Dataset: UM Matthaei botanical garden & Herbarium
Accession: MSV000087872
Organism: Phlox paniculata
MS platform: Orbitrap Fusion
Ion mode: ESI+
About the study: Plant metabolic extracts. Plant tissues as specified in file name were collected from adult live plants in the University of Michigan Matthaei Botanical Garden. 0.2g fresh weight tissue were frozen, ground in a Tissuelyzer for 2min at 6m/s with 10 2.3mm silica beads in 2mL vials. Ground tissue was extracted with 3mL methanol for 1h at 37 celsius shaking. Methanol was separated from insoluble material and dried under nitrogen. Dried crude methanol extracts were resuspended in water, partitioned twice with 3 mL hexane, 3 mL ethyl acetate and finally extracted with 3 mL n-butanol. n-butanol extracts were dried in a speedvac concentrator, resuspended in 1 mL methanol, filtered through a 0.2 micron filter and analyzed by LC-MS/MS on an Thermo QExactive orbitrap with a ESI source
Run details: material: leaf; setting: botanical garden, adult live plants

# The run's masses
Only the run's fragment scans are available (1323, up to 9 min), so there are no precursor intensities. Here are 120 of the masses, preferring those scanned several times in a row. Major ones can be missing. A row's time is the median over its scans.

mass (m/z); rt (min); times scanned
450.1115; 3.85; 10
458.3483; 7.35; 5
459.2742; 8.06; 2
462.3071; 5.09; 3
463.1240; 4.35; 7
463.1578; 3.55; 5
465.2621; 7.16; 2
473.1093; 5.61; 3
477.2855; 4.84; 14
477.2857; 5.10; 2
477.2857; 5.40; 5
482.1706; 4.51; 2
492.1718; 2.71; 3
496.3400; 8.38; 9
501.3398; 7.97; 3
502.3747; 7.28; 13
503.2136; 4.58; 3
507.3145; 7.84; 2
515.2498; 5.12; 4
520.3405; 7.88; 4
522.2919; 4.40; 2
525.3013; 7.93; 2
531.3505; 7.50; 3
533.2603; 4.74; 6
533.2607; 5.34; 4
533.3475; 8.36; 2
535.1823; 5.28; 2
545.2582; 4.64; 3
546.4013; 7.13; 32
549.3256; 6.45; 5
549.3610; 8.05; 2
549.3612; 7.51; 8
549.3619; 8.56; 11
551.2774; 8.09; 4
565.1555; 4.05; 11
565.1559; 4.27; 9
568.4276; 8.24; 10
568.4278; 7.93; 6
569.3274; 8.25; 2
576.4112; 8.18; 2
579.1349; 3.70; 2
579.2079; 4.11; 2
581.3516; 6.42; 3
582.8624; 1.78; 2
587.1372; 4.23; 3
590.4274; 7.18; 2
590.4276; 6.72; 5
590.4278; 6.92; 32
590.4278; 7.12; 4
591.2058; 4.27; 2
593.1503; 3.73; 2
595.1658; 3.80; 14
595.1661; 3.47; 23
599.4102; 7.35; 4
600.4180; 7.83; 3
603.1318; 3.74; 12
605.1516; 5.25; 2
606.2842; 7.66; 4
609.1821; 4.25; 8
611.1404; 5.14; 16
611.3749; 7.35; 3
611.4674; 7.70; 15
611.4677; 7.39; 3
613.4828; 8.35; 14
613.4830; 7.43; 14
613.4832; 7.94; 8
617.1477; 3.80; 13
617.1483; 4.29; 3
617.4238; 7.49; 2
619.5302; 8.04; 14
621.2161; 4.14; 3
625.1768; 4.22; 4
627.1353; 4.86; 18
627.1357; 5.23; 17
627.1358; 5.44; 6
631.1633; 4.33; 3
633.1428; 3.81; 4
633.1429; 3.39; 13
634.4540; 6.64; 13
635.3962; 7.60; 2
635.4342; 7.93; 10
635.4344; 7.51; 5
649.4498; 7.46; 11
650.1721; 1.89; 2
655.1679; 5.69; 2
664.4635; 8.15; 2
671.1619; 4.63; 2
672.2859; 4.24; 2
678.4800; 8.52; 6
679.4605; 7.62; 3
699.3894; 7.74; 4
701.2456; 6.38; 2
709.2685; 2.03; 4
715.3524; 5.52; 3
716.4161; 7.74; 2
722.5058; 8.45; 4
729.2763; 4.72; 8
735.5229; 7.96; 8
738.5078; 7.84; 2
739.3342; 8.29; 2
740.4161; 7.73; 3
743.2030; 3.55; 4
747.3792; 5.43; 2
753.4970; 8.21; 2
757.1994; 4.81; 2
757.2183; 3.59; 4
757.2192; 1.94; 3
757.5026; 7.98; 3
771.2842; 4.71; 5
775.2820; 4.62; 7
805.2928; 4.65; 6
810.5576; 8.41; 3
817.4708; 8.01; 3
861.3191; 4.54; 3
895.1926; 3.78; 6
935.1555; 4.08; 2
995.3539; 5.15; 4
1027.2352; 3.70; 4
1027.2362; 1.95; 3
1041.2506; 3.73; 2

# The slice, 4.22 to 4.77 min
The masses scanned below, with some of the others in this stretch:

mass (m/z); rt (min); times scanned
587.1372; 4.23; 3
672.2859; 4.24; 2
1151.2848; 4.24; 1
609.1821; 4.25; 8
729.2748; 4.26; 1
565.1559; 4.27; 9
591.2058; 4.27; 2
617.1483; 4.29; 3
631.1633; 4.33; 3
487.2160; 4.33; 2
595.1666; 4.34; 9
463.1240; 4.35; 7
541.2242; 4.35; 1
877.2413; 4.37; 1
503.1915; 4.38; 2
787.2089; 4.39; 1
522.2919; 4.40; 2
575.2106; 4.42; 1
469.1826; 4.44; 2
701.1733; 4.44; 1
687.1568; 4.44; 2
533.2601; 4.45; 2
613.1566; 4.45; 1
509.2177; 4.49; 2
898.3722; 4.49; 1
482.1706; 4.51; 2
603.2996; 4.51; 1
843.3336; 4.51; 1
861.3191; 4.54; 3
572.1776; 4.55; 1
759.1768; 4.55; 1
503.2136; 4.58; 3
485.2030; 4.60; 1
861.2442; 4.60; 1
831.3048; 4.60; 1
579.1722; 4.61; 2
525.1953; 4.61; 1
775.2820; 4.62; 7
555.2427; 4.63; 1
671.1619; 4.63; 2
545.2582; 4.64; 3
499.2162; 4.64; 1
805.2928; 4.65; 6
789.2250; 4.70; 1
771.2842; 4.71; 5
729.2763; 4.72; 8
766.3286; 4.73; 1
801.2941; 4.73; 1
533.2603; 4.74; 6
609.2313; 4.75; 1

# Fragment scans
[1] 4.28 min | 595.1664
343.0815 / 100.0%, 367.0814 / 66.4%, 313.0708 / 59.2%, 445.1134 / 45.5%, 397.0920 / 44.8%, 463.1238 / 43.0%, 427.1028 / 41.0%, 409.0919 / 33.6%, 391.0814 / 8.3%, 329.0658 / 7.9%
Composition C27H31O15+; not identified further. Class: Flavonoids.
Annotated peaks:
313.0708 C17H13O6+
329.0658 C17H13O7+
343.0815 C18H15O7+
367.0814 C20H15O7+
397.0920 C21H17O8+
427.1028 C22H19O9+
445.1134 C22H21O10+
463.1238 C22H23O11+

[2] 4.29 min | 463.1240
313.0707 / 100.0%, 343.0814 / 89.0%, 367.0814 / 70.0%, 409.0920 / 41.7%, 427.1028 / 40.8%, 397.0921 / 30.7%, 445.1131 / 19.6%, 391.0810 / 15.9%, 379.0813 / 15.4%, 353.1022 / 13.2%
Composition C22H23O11+; not identified further. Class: Flavonoids.
Annotated peaks:
313.0707 C17H13O6+
343.0814 C18H15O7+
353.1022 C20H17O6+
367.0814 C20H15O7+
379.0813 C21H15O7+
391.0810 C22H15O7+
397.0921 C21H17O8+
409.0920 C22H17O8+ loss of 3 H2O
427.1028 C22H19O9+ loss of 2 H2O
445.1131 C22H21O10+ loss of H2O

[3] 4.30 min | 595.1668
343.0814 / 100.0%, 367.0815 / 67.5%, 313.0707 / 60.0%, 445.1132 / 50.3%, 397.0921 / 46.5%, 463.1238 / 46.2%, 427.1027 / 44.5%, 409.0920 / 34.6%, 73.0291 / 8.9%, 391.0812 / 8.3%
Composition C27H31O15+; not identified further. Class: Flavonoids.
Annotated peaks:
73.0291 C3H5O2+
313.0707 C17H13O6+
343.0814 C18H15O7+
367.0815 C20H15O7+
397.0921 C21H17O8+
427.1027 C22H19O9+
445.1132 C22H21O10+
463.1238 C22H23O11+

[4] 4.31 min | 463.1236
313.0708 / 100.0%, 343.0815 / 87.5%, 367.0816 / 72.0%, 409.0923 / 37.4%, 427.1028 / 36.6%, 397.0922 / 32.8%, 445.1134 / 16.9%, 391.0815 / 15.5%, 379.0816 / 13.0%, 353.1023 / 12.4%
Composition C22H23O11+; not identified further. Class: Flavonoids.
Annotated peaks:
313.0708 C17H13O6+
343.0815 C18H15O7+
353.1023 C20H17O6+
367.0816 C20H15O7+
379.0816 C21H15O7+
391.0815 C22H15O7+
397.0922 C21H17O8+
409.0923 C22H17O8+ loss of 3 H2O
427.1028 C22H19O9+ loss of 2 H2O
445.1134 C22H21O10+ loss of H2O

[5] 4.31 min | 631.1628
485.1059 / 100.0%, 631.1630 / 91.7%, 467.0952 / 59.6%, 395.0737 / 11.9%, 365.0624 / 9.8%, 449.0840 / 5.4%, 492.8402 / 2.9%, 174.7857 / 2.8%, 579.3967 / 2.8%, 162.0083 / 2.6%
[M+Na]+ of C28H32O15; a weak lead is COc1cc(-c2cc(=O)c3c(O)c(C4OC(CO)C(O)C(O)C4OC4OC(C)C(O)C(O)C4O)c(O)cc3o2)ccc1O or something close to it. Class: Flavonoids.
Possible structures for C28H32O15 [M+Na]+ (probability):
COc1cc(-c2cc(=O)c3c(O)c(C4OC(CO)C(O)C(O)C4OC4OC(C)C(O)C(O)C4O)c(O)cc3o2)ccc1O (10%)
something else (90%)
Annotated peaks:
365.0624 C18H14NaO7+
395.0737 C19H16NaO8+
449.0840 C22H18NaO9+
467.0952 C22H20NaO10+
485.1059 C22H22NaO11+
631.1630 precursor

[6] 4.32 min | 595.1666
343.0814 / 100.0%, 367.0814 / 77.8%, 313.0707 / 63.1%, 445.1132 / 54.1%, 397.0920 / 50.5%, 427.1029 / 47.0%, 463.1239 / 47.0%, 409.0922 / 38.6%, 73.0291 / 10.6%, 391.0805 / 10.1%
Composition C27H31O15+; not identified further. Class: Flavonoids.
Annotated peaks:
73.0291 C3H5O2+
313.0707 C17H13O6+
343.0814 C18H15O7+
367.0814 C20H15O7+
397.0920 C21H17O8+
427.1029 C22H19O9+
445.1132 C22H21O10+
463.1239 C22H23O11+

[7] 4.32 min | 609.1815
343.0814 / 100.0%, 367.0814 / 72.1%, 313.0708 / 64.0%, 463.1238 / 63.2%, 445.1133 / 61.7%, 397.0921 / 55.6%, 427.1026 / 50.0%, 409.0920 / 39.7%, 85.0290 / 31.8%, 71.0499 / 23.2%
Elutes with scan 5, and together they fit one molecule, C28H32O15, as [M+Na]+ there and [M+H]+ here. [M+H]+ of C28H32O15; a weak lead is COc1cc(-c2cc(=O)c3c(O)c(C4OC(CO)C(O)C(O)C4OC4OC(C)C(O)C(O)C4O)c(O)cc3o2)ccc1O or something close to it. Class: Flavonoids.
Possible structures for C28H32O15 [M+H]+ (probability):
COc1cc(-c2cc(=O)c3c(O)c(C4OC(CO)C(O)C(O)C4OC4OC(C)C(O)C(O)C4O)c(O)cc3o2)ccc1O (8%)
COc1ccc(-c2cc(=O)c3c(O)c(C4OC(CO)C(O)C(O)C4OC4OC(C)C(O)C(O)C4O)c(O)cc3o2)cc1O (in silico) (5%)
COc1cc2oc(-c3ccc(O)c(O)c3)cc(=O)c2c(O)c1C1OC(CO)C(O)C(O)C1OC1OC(C)C(O)C(O)C1O (3%)
something else (84%)
Annotated peaks:
71.0499 C4H7O+
85.0290 C4H5O2+
313.0708 C17H13O6+
343.0814 C18H15O7+
367.0814 C20H15O7+
397.0921 C21H17O8+
427.1026 C22H19O9+
445.1133 C22H21O10+
463.1238 C22H23O11+

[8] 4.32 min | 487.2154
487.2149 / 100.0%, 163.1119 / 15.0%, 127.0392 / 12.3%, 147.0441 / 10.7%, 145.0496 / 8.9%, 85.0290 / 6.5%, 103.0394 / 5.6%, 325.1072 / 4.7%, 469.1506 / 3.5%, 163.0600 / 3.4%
Ion C21H36NaO11+, likely [M+Na]+ of C21H36O11; structure open. Another ion of the same compound would help confirm this.
Annotated peaks:
85.0290 C4H5O2+
103.0394 C4H7O3+
127.0392 C6H7O3+
145.0496 C6H9O4+
147.0441 C9H7O2+
163.0600 C6H11O5+
163.1119 C11H15O+
487.2149 precursor

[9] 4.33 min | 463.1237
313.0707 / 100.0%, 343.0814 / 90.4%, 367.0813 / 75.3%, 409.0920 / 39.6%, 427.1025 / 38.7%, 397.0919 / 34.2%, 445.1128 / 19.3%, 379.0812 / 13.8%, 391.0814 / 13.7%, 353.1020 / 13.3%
Composition C22H23O11+; not identified further. Class: Flavonoids.
Annotated peaks:
313.0707 C17H13O6+
343.0814 C18H15O7+
353.1020 C20H17O6+
367.0813 C20H15O7+
379.0812 C21H15O7+
391.0814 C22H15O7+
397.0919 C21H17O8+
409.0920 C22H17O8+ loss of 3 H2O
427.1025 C22H19O9+ loss of 2 H2O
445.1128 C22H21O10+ loss of H2O

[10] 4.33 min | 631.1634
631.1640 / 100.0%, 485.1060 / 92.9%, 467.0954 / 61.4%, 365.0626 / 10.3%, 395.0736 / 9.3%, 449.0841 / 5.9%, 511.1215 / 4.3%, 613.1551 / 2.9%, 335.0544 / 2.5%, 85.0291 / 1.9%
[M+Na]+ of C28H32O15; a weak lead is COc1cc(-c2cc(=O)c3c(O)c(C4OC(CO)C(O)C(O)C4OC4OC(C)C(O)C(O)C4O)c(O)cc3o2)ccc1O or something close to it. Class: Flavonoids.
Possible structures for C28H32O15 [M+Na]+ (probability):
COc1cc(-c2cc(=O)c3c(O)c(C4OC(CO)C(O)C(O)C4OC4OC(C)C(O)C(O)C4O)c(O)cc3o2)ccc1O (10%)
something else (90%)
Annotated peaks:
365.0626 C18H14NaO7+
395.0736 C19H16NaO8+
449.0841 C22H18NaO9+
467.0954 C22H20NaO10+
485.1060 C22H22NaO11+
631.1640 precursor

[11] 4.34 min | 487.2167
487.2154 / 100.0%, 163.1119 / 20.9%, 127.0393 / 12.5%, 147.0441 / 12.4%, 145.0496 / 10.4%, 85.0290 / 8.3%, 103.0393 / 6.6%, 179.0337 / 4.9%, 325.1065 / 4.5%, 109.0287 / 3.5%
Tentative formulas, best first: C23H35O11+, score 0.87. Top candidate: [M+H]+ of C23H34O11. If C23H35O11+: fragments: 179.0337 C9H7O4+, 163.1119 C11H15O+, 147.0441 C9H7O2+, 145.0496 C6H9O4+, 127.0393 C6H7O3+, 109.0287 C6H5O2+, 103.0393 C4H7O3+, 85.0290 C4H5O2+. Neutral losses: C12H20O10 to 163.1119.

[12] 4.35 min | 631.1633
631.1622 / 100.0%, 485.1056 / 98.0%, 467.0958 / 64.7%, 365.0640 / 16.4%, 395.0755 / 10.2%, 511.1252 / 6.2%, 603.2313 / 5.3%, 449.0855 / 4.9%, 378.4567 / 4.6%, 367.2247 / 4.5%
[M+Na]+ of C28H32O15; a weak lead is COc1cc(-c2cc(=O)c3c(O)c(C4OC(CO)C(O)C(O)C4OC4OC(C)C(O)C(O)C4O)c(O)cc3o2)ccc1O or something close to it. Class: Flavonoids.
Possible structures for C28H32O15 [M+Na]+ (probability):
COc1cc(-c2cc(=O)c3c(O)c(C4OC(CO)C(O)C(O)C4OC4OC(C)C(O)C(O)C4O)c(O)cc3o2)ccc1O (10%)
something else (90%)
Annotated peaks:
365.0640 C18H14NaO7+
449.0855 C22H18NaO9+
467.0958 C22H20NaO10+
485.1056 C22H22NaO11+
511.1252 C26H23O11+
631.1622 precursor

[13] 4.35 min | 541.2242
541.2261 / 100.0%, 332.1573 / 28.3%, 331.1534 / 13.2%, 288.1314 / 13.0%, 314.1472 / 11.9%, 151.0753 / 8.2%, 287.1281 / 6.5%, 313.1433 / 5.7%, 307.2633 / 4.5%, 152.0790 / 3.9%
Ion formula probably C24H38NaO12+. This scan alone may not settle the call.

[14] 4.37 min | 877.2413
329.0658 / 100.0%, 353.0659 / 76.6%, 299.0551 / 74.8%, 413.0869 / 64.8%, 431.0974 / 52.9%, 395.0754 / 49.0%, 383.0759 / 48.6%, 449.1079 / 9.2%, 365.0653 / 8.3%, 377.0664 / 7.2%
Ion C40H45O22+, likely [M+H]+ of C40H44O22; structure open. Class: Flavonoids.
Possible structures for C40H44O22 [M+H]+ (probability):
O=C(OCC1OC(OC2C(Oc3cc4oc(-c5ccc(O)c(O)c5)cc(=O)c4c(O)c3C3OC(CO)C(O)C(O)C3O)OC(CO)C(O)C2O)C(O)C(O)C1O)c1ccccc1 (in silico) (12%)
something else (88%)
Annotated peaks:
299.0551 C16H11O6+
329.0658 C17H13O7+
353.0659 C19H13O7+
365.0653 C20H13O7+
377.0664 C21H13O7+
383.0759 C20H15O8+
395.0754 C21H15O8+
413.0869 C21H17O9+
431.0974 C21H19O10+
449.1079 C21H21O11+

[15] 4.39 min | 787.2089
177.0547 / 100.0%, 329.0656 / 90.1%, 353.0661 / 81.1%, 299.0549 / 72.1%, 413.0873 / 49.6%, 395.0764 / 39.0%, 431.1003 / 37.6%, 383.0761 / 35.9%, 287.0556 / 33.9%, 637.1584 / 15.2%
COc1cc(C=CC(=O)OCC2OC(OC3C(c4c(O)cc5oc(-c6ccc(O)c(O)c6)cc(=O)c5c4O)OC(CO)C(O)C3O)C(O)C(O)C2O)ccc1O or a close isomer (C37H38O19, [M+H]+). Class: Flavonoids.
Possible structures for C37H38O19 [M+H]+ (probability):
COc1cc(C=CC(=O)OCC2OC(OC3C(c4c(O)cc5oc(-c6ccc(O)c(O)c6)cc(=O)c5c4O)OC(CO)C(O)C3O)C(O)C(O)C2O)ccc1O (18%)
7-O-(6-feruoylglucosyl)isoorientin, COc1cc(C=CC(=O)OCC2OC(Oc3cc4oc(-c5ccc(O)c(O)c5)cc(=O)c4c(O)c3C3OC(CO)C(O)C(O)C3O)C(O)C(O)C2O)ccc1O (8%)
something else (74%)
Annotated peaks:
177.0547 C10H9O3+
287.0556 C15H11O6+
299.0549 C16H11O6+
329.0656 C17H13O7+
353.0661 C19H13O7+
383.0761 C20H15O8+
395.0764 C21H15O8+
413.0873 C21H17O9+

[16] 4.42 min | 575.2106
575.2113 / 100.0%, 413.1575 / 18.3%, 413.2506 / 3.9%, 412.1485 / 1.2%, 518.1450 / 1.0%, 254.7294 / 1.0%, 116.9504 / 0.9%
Ion formula probably C27H36NaO12+.
Annotated peaks:
413.1575 C21H26NaO7+
575.2113 precursor

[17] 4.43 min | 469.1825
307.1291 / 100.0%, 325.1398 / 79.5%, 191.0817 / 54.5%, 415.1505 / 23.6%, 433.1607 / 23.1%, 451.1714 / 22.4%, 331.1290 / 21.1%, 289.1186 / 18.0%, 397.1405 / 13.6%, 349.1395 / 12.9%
Ion formula probably C21H29N2O10+.
Annotated peaks:
191.0817 C10H11N2O2+
289.1186 C15H17N2O4+
307.1291 C15H19N2O5+
325.1398 C15H21N2O6+
331.1290 C17H19N2O5+
349.1395 C17H21N2O6+
397.1405 C21H21N2O6+
415.1505 C21H23N2O7+ loss of 3 H2O
433.1607 C21H25N2O8+ loss of 2 H2O
451.1714 C21H27N2O9+ loss of H2O

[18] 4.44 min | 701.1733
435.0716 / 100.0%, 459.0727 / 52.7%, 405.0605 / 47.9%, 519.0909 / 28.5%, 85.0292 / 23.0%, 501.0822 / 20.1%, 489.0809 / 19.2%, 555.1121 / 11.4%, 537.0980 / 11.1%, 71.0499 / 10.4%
By mass alone: 85.0292 C4H5O2+, 71.0499 C4H7O+.

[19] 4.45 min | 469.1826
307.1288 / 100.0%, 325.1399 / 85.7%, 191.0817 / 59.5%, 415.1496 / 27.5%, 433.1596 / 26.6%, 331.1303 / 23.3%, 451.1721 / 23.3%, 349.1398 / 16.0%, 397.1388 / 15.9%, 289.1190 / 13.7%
Ion formula probably C21H29N2O10+.
Annotated peaks:
191.0817 C10H11N2O2+
289.1190 C15H17N2O4+
307.1288 C15H19N2O5+
325.1399 C15H21N2O6+
331.1303 C17H19N2O5+
349.1398 C17H21N2O6+
397.1388 C21H21N2O6+
415.1496 C21H23N2O7+ loss of 3 H2O
433.1596 C21H25N2O8+ loss of 2 H2O
451.1721 C21H27N2O9+ loss of H2O

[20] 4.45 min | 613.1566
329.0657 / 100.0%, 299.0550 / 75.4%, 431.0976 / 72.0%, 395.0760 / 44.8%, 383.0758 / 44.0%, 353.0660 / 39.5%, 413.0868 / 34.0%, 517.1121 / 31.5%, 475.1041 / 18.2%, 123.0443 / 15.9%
Ion C30H29O14+, likely [M+H]+ of C30H28O14; structure open.
Annotated peaks:
123.0443 C7H7O2+
299.0550 C16H11O6+
329.0657 C17H13O7+
353.0660 C19H13O7+
383.0758 C20H15O8+
395.0760 C21H15O8+
413.0868 C21H17O9+
431.0976 C21H19O10+
475.1041 C26H19O9+
517.1121 C28H21O10+

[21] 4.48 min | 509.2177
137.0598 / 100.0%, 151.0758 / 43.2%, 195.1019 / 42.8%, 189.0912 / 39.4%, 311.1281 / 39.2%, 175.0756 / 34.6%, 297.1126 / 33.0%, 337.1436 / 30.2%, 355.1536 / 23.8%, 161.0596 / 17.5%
Ion C29H33O8+, likely [M+H]+ of C29H32O8; structure open.
Annotated peaks:
137.0598 C8H9O2+
151.0758 C9H11O2+
161.0596 C10H9O2+
175.0756 C11H11O2+
189.0912 C12H13O2+
195.1019 C11H15O3+
297.1126 C18H17O4+
311.1281 C19H19O4+
337.1436 C21H21O4+
355.1536 C21H23O5+

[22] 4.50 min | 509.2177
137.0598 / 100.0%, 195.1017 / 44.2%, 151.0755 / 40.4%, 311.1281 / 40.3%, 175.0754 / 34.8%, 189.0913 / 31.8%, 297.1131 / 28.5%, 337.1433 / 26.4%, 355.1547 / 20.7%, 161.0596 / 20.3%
Ion C29H33O8+, likely [M+H]+ of C29H32O8; structure open.
Annotated peaks:
137.0598 C8H9O2+
151.0755 C9H11O2+
161.0596 C10H9O2+
175.0754 C11H11O2+
189.0913 C12H13O2+
195.1017 C11H15O3+
297.1131 C18H17O4+
311.1281 C19H19O4+
337.1433 C21H21O4+
355.1547 C21H23O5+

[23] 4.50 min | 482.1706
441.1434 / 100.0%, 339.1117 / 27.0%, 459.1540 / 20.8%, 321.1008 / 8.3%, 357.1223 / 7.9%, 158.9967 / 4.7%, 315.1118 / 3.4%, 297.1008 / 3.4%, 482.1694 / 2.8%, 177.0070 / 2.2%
Tentative formulas, best first: C19H34NO9P2+, score 0.10.

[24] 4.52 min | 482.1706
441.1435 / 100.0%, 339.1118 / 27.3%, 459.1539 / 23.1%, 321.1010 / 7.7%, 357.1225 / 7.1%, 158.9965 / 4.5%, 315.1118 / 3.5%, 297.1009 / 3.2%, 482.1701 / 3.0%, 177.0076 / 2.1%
Unassigned.

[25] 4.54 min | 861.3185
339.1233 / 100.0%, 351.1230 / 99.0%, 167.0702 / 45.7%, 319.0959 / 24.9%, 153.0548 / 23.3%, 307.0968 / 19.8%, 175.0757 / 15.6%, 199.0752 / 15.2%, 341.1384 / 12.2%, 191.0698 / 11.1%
Ion formula probably C41H50N4NaO15+. Another ion of the same compound would help confirm this.
Annotated peaks:
153.0548 C8H9O3+
167.0702 C9H11O3+
175.0757 C11H11O2+
191.0698 C11H11O3+
199.0752 C13H11O2+

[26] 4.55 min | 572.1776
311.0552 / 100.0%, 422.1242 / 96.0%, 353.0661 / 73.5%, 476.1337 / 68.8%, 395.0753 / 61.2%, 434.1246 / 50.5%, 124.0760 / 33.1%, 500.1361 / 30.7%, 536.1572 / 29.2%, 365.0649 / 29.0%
Tentative formulas, best first: C28H30NO12+, score 0.85. Top candidate: [M+H]+ of C28H29NO12. If C28H30NO12+: peaks explained: 536.1572 C28H26NO10+, 500.1361 C28H22NO8+, 476.1337 C26H22NO8+, 434.1246 C24H20NO7+, 422.1242 C23H20NO7+, 395.0753 C21H15O8+, 365.0649 C20H13O7+, 353.0661 C19H13O7+, 311.0552 C17H11O6+, 124.0760 C7H10NO+. Neutral losses: 2 H2O to 536.1572.

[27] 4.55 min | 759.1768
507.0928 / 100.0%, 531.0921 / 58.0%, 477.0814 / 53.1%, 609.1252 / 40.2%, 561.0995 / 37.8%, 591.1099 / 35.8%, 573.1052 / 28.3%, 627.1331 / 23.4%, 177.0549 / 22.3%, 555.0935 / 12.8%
[M+H]+ of C35H34O19; a weak lead is O=C(C=Cc1ccc(O)c(O)c1)OC1C(OCC2OC(Oc3c(-c4ccc(O)c(O)c4)oc4cc(O)cc(O)c4c3=O)C(O)C(O)C2O)OCC(O)C1O or something close to it. Class: Flavonoids. This scan alone may not settle the call.
Annotated peaks:
177.0549 C10H9O3+
477.0814 C25H17O10+
507.0928 C26H19O11+
531.0921 C28H19O11+
609.1252 C30H25O14+
627.1331 C30H27O15+

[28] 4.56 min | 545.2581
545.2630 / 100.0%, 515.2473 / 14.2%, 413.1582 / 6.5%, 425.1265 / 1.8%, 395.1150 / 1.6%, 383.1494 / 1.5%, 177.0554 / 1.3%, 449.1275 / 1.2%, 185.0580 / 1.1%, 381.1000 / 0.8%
Ion formula probably C26H41O12+. This scan alone may not settle the call.
Annotated peaks:
177.0554 C10H9O3+
413.1582 C23H25O7+
515.2473 C25H39O11+ loss of CH2O
545.2630 precursor

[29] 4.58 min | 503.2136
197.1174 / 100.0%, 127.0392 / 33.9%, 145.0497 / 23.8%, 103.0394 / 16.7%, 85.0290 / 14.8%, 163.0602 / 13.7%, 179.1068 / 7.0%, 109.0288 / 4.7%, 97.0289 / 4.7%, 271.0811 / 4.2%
Composition C23H35O12+; not identified further. Class: Saccharolipids.
Annotated peaks:
85.0290 C4H5O2+
97.0289 C5H5O2+
103.0394 C4H7O3+
109.0288 C6H5O2+
127.0392 C6H7O3+
145.0497 C6H9O4+
163.0602 C6H11O5+
179.1068 C11H15O2+
197.1174 C11H17O3+
271.0811 C12H15O7+

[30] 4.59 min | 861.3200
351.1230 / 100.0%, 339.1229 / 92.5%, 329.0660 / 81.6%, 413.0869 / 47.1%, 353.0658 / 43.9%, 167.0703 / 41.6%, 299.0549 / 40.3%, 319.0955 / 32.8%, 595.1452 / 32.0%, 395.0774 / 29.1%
Unknown.

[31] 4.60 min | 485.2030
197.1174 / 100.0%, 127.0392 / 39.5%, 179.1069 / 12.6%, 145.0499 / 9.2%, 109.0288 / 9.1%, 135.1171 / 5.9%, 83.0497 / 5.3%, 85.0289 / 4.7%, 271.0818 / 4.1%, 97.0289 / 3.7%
Tentative formulas, best first: C23H33O11+, score 0.82; C24H29N4O7+, score 0.13. Top candidate: [M+H]+ of C23H32O11. If C23H33O11+: assigned product ions: 271.0818 C12H15O7+, 197.1174 C11H17O3+, 179.1069 C11H15O2+, 145.0499 C6H9O4+, 135.1171 C10H15+, 127.0392 C6H7O3+, 109.0288 C6H5O2+, 85.0289 C4H5O2+, 83.0497 C5H7O+.

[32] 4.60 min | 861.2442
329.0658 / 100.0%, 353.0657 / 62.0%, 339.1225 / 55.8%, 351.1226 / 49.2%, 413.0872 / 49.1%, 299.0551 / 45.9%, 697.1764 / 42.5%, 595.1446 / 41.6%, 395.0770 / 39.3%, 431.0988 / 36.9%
Composition C40H45O21+; not identified further.
Annotated peaks:
299.0551 C16H11O6+
329.0658 C17H13O7+
339.1225 C20H19O5+
351.1226 C21H19O5+
353.0657 C19H13O7+
395.0770 C21H15O8+
413.0872 C21H17O9+
431.0988 C21H19O10+
595.1446 C30H27O13+
697.1764 C34H33O16+

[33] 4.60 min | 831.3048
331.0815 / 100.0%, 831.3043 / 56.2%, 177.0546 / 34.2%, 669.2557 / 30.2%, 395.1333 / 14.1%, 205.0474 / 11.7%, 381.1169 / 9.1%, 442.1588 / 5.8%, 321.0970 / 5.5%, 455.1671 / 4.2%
Ion C39H52NaO18+, likely [M+Na]+ of C39H52O18; structure open. Class: Lignan glycosides. This scan alone may not settle the call.
Annotated peaks:
177.0546 C10H9O3+
205.0474 C9H10NaO4+
321.0970 C16H17O7+
331.0815 C17H15O7+
455.1671 C23H28NaO8+
831.3043 precursor

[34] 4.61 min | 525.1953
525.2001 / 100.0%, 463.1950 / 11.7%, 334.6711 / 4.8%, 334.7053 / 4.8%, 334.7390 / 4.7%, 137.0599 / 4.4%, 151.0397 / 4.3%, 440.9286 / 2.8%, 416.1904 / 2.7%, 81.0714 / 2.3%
Ion formula probably C25H33O12+. This scan alone may not settle the call.

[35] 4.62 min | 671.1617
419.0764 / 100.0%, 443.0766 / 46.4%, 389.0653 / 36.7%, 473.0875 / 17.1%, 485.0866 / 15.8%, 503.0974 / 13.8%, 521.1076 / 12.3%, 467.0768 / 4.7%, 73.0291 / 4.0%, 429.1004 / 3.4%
Ion C32H31O16+, likely [M+H]+ of C32H30O16; structure open. This scan alone may not settle the call.
Possible structures for C32H30O16 [M+H]+ (probability):
COc1cc(C=CC(=O)OCC2OC(Oc3c(-c4ccc(O)c(O)c4)oc4cc(O)cc(O)c4c3=O)C(O)C(O)C2O)cc(OC)c1O (20%)
COc1cc(C=CC(=O)OCC2OC(Oc3cc(O)c4c(=O)c(O)c(-c5ccc(O)c(O)c5)oc4c3)C(O)C(O)C2O)cc(OC)c1O (in silico) (5%)
COc1cc(C=CC(=O)OCC2OC(Oc3cc4oc(-c5ccc(O)c(O)c5)cc(=O)c4c(O)c3O)C(O)C(O)C2O)cc(OC)c1O (in silico) (3%)
something else (72%)
Annotated peaks:
389.0653 C22H13O7+
419.0764 C23H15O8+
443.0766 C25H15O8+
473.0875 C26H17O9+
503.0974 C27H19O10+
521.1076 C27H21O11+

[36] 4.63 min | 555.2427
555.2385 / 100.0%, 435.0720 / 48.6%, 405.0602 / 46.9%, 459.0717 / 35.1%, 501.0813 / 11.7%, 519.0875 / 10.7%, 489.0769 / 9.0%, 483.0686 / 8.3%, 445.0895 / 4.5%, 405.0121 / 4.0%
Composition C25H40NaO12+; not identified further. Another ion of the same compound would help confirm this. Much of the strong signal is not assigned to this ion.

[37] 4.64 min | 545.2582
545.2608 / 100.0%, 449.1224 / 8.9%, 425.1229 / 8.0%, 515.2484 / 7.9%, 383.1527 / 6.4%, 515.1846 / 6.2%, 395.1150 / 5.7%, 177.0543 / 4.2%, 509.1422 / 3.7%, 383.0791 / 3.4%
Ion formula probably C26H41O12+. This scan alone may not settle the call.

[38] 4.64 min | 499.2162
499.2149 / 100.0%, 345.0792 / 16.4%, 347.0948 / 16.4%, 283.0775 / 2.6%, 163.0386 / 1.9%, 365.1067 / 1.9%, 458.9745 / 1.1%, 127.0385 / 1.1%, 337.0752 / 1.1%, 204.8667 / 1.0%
Ion C22H36NaO11+, likely [M+Na]+ of C22H36O11; structure open.
Possible structures for C22H36O11 [M+Na]+ (probability):
C=CC(C)(CCC=C(C)CO)OC1OC(COC(=O)CC(C)(O)CC(=O)O)C(O)C(O)C1O (in silico) (14%)
something else (86%)
Annotated peaks:
127.0385 C6H7O3+
163.0386 C9H7O3+
345.0792 C12H18NaO10+
347.0948 C12H20NaO10+
499.2149 precursor

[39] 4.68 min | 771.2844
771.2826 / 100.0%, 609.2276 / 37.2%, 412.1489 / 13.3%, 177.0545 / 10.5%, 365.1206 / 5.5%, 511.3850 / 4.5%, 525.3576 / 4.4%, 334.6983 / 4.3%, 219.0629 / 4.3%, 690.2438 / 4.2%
Composition C37H48NaO16+; not identified further. This scan alone may not settle the call.

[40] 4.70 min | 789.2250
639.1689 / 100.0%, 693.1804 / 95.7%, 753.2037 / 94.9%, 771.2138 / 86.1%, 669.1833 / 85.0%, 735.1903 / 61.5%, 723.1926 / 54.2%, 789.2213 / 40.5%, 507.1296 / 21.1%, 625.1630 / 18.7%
Neutral losses: H2O to 771.2138, 2 H2O to 753.2037.

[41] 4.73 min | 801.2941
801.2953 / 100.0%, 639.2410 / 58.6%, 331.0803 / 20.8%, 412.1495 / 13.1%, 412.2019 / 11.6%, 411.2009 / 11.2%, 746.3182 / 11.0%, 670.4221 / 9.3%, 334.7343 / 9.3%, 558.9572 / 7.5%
Ion C38H50NaO17+, likely [M+Na]+ of C38H50O17; structure open. Class: 2-arylbenzofuran flavonoids. This scan alone may not settle the call.
Possible structures for C38H50O17 [M+Na]+ (probability):
COc1cc(C2Oc3c(OC)cc(CCCO)cc3C2CO)cc(OC)c1OC(CO)C(O)c1cc(OC)c(OC2OC(CO)C(O)C(O)C2O)c(OC)c1 (in silico) (13%)
something else (87%)
Annotated peaks:
412.1495 C21H25NaO7+•
639.2410 C32H40NaO12+
801.2953 precursor

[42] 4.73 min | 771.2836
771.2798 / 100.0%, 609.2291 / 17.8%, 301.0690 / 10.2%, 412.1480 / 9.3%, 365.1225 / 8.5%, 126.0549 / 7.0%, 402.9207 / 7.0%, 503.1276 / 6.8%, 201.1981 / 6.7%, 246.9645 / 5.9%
Ion C37H48NaO16+, likely [M+Na]+ of C37H48O16; structure open. This scan alone may not settle the call.
Possible structures for C37H48O16 [M+Na]+ (probability):
COc1cc(C(O)C(CO)Oc2c(OC)cc(C3Oc4c(OC)cc(CCCO)cc4C3CO)cc2OC)ccc1OC1OC(CO)C(O)C(O)C1O (in silico) (11%)
COc1cc(CC2COC(c3cc(OC)c(OC(CO)C(O)c4ccc(OC5OC(CO)C(O)C(O)C5O)c(OC)c4)c(OC)c3)C2CO)ccc1O (in silico) (6%)
something else (83%)
Annotated peaks:
301.0690 C14H14NaO6+
609.2291 C31H38NaO11+
771.2798 precursor

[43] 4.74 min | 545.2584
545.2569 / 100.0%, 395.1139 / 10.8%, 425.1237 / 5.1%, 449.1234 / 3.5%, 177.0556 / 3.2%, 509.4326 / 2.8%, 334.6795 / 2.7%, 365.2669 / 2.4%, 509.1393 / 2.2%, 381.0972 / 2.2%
Composition C26H41O12+; not identified further. This scan alone may not settle the call.

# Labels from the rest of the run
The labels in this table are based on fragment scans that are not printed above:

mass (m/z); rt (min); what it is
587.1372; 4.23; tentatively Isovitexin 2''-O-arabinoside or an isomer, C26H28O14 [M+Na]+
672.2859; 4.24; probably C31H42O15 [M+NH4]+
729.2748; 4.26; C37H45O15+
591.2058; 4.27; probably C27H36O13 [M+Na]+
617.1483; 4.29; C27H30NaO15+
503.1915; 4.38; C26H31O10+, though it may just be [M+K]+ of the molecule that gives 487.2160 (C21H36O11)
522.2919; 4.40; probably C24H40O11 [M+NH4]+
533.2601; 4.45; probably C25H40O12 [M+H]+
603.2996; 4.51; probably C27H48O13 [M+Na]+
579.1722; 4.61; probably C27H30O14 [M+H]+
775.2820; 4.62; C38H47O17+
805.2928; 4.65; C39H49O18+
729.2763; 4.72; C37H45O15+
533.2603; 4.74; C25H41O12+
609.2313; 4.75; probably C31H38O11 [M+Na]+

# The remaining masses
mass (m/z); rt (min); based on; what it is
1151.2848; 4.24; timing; probably [2M+Na]+ of the molecule that gives 587.1372 (tentatively Isovitexin 2''-O-arabinoside or an isomer)
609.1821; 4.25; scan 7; tentatively COc1cc(-c2cc(=O)c3c(O)c(C4OC(CO)C(O)C(O)C4OC4OC(C)C(O)C(O)C4O)c(O)cc3o2)ccc1O or an isomer, C28H32O15 [M+H]+
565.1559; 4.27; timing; probably [M+H]+ of the molecule that gives 587.1372 (tentatively Isovitexin 2''-O-arabinoside or an isomer)
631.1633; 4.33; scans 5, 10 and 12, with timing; probably [M+Na]+ of the molecule that gives 609.1821 (C28H32O15)
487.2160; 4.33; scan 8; probably C21H36O11 [M+Na]+
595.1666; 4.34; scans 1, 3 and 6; C27H31O15+
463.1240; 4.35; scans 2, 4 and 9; C22H23O11+
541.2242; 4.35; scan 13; tentatively C24H38NaO12+
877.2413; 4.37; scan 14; probably C40H44O22 [M+H]+
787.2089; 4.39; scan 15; COc1cc(C=CC(=O)OCC2OC(OC3C(c4c(O)cc5oc(-c6ccc(O)c(O)c6)cc(=O)c5c4O)OC(CO)C(O)C3O)C(O)C(O)C2O)ccc1O or an isomer, C37H38O19 [M+H]+
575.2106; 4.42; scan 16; tentatively C27H36NaO12+
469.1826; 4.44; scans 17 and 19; tentatively C21H29N2O10+
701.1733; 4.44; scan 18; unassigned
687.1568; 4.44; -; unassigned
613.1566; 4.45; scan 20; probably C30H28O14 [M+H]+
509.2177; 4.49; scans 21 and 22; probably C29H32O8 [M+H]+
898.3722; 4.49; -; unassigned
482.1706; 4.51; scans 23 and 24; unassigned
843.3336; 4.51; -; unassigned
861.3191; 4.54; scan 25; tentatively C41H50N4NaO15+
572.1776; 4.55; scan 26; unassigned
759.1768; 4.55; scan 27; tentatively O=C(C=Cc1ccc(O)c(O)c1)OC1C(OCC2OC(Oc3c(-c4ccc(O)c(O)c4)oc4cc(O)cc(O)c4c3=O)C(O)C(O)C2O)OCC(O)C1O or an isomer, C35H34O19 [M+H]+
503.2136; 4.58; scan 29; C23H35O12+
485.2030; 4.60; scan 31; unassigned
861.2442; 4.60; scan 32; C40H45O21+
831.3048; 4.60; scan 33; probably C39H52O18 [M+Na]+
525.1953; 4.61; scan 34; tentatively C25H33O12+
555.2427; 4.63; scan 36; probably C25H40NaO12+ (the spectrum may be mixed)
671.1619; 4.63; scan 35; probably C32H30O16 [M+H]+
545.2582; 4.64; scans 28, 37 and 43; tentatively C26H41O12+
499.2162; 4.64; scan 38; probably C22H36O11 [M+Na]+
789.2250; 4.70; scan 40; unassigned
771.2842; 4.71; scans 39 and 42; probably C37H48O16 [M+Na]+
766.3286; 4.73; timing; probably [M+NH4]+ of the molecule that gives 771.2842 (C37H48O16)
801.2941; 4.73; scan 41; probably C38H50O17 [M+Na]+

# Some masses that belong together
- At 4.23 min, 3 masses probably come from one molecule, tentatively Isovitexin 2''-O-arabinoside or an isomer (C26H28O14): 587.1372 [M+Na]+, 565.1559 [M+H]+ and 1151.2848 [2M+Na]+.
- At 4.25 min, 2 masses probably come from one molecule, tentatively COc1cc(-c2cc(=O)c3c(O)c(C4OC(CO)C(O)C(O)C4OC4OC(C)C(O)C(O)C4O)c(O)cc3o2)ccc1O or an isomer (C28H32O15): 609.1821 [M+H]+ and 631.1633 [M+Na]+.
- At 4.71 min, 2 masses probably come from one molecule, C37H48O16: 771.2842 [M+Na]+ and 766.3286 [M+NH4]+.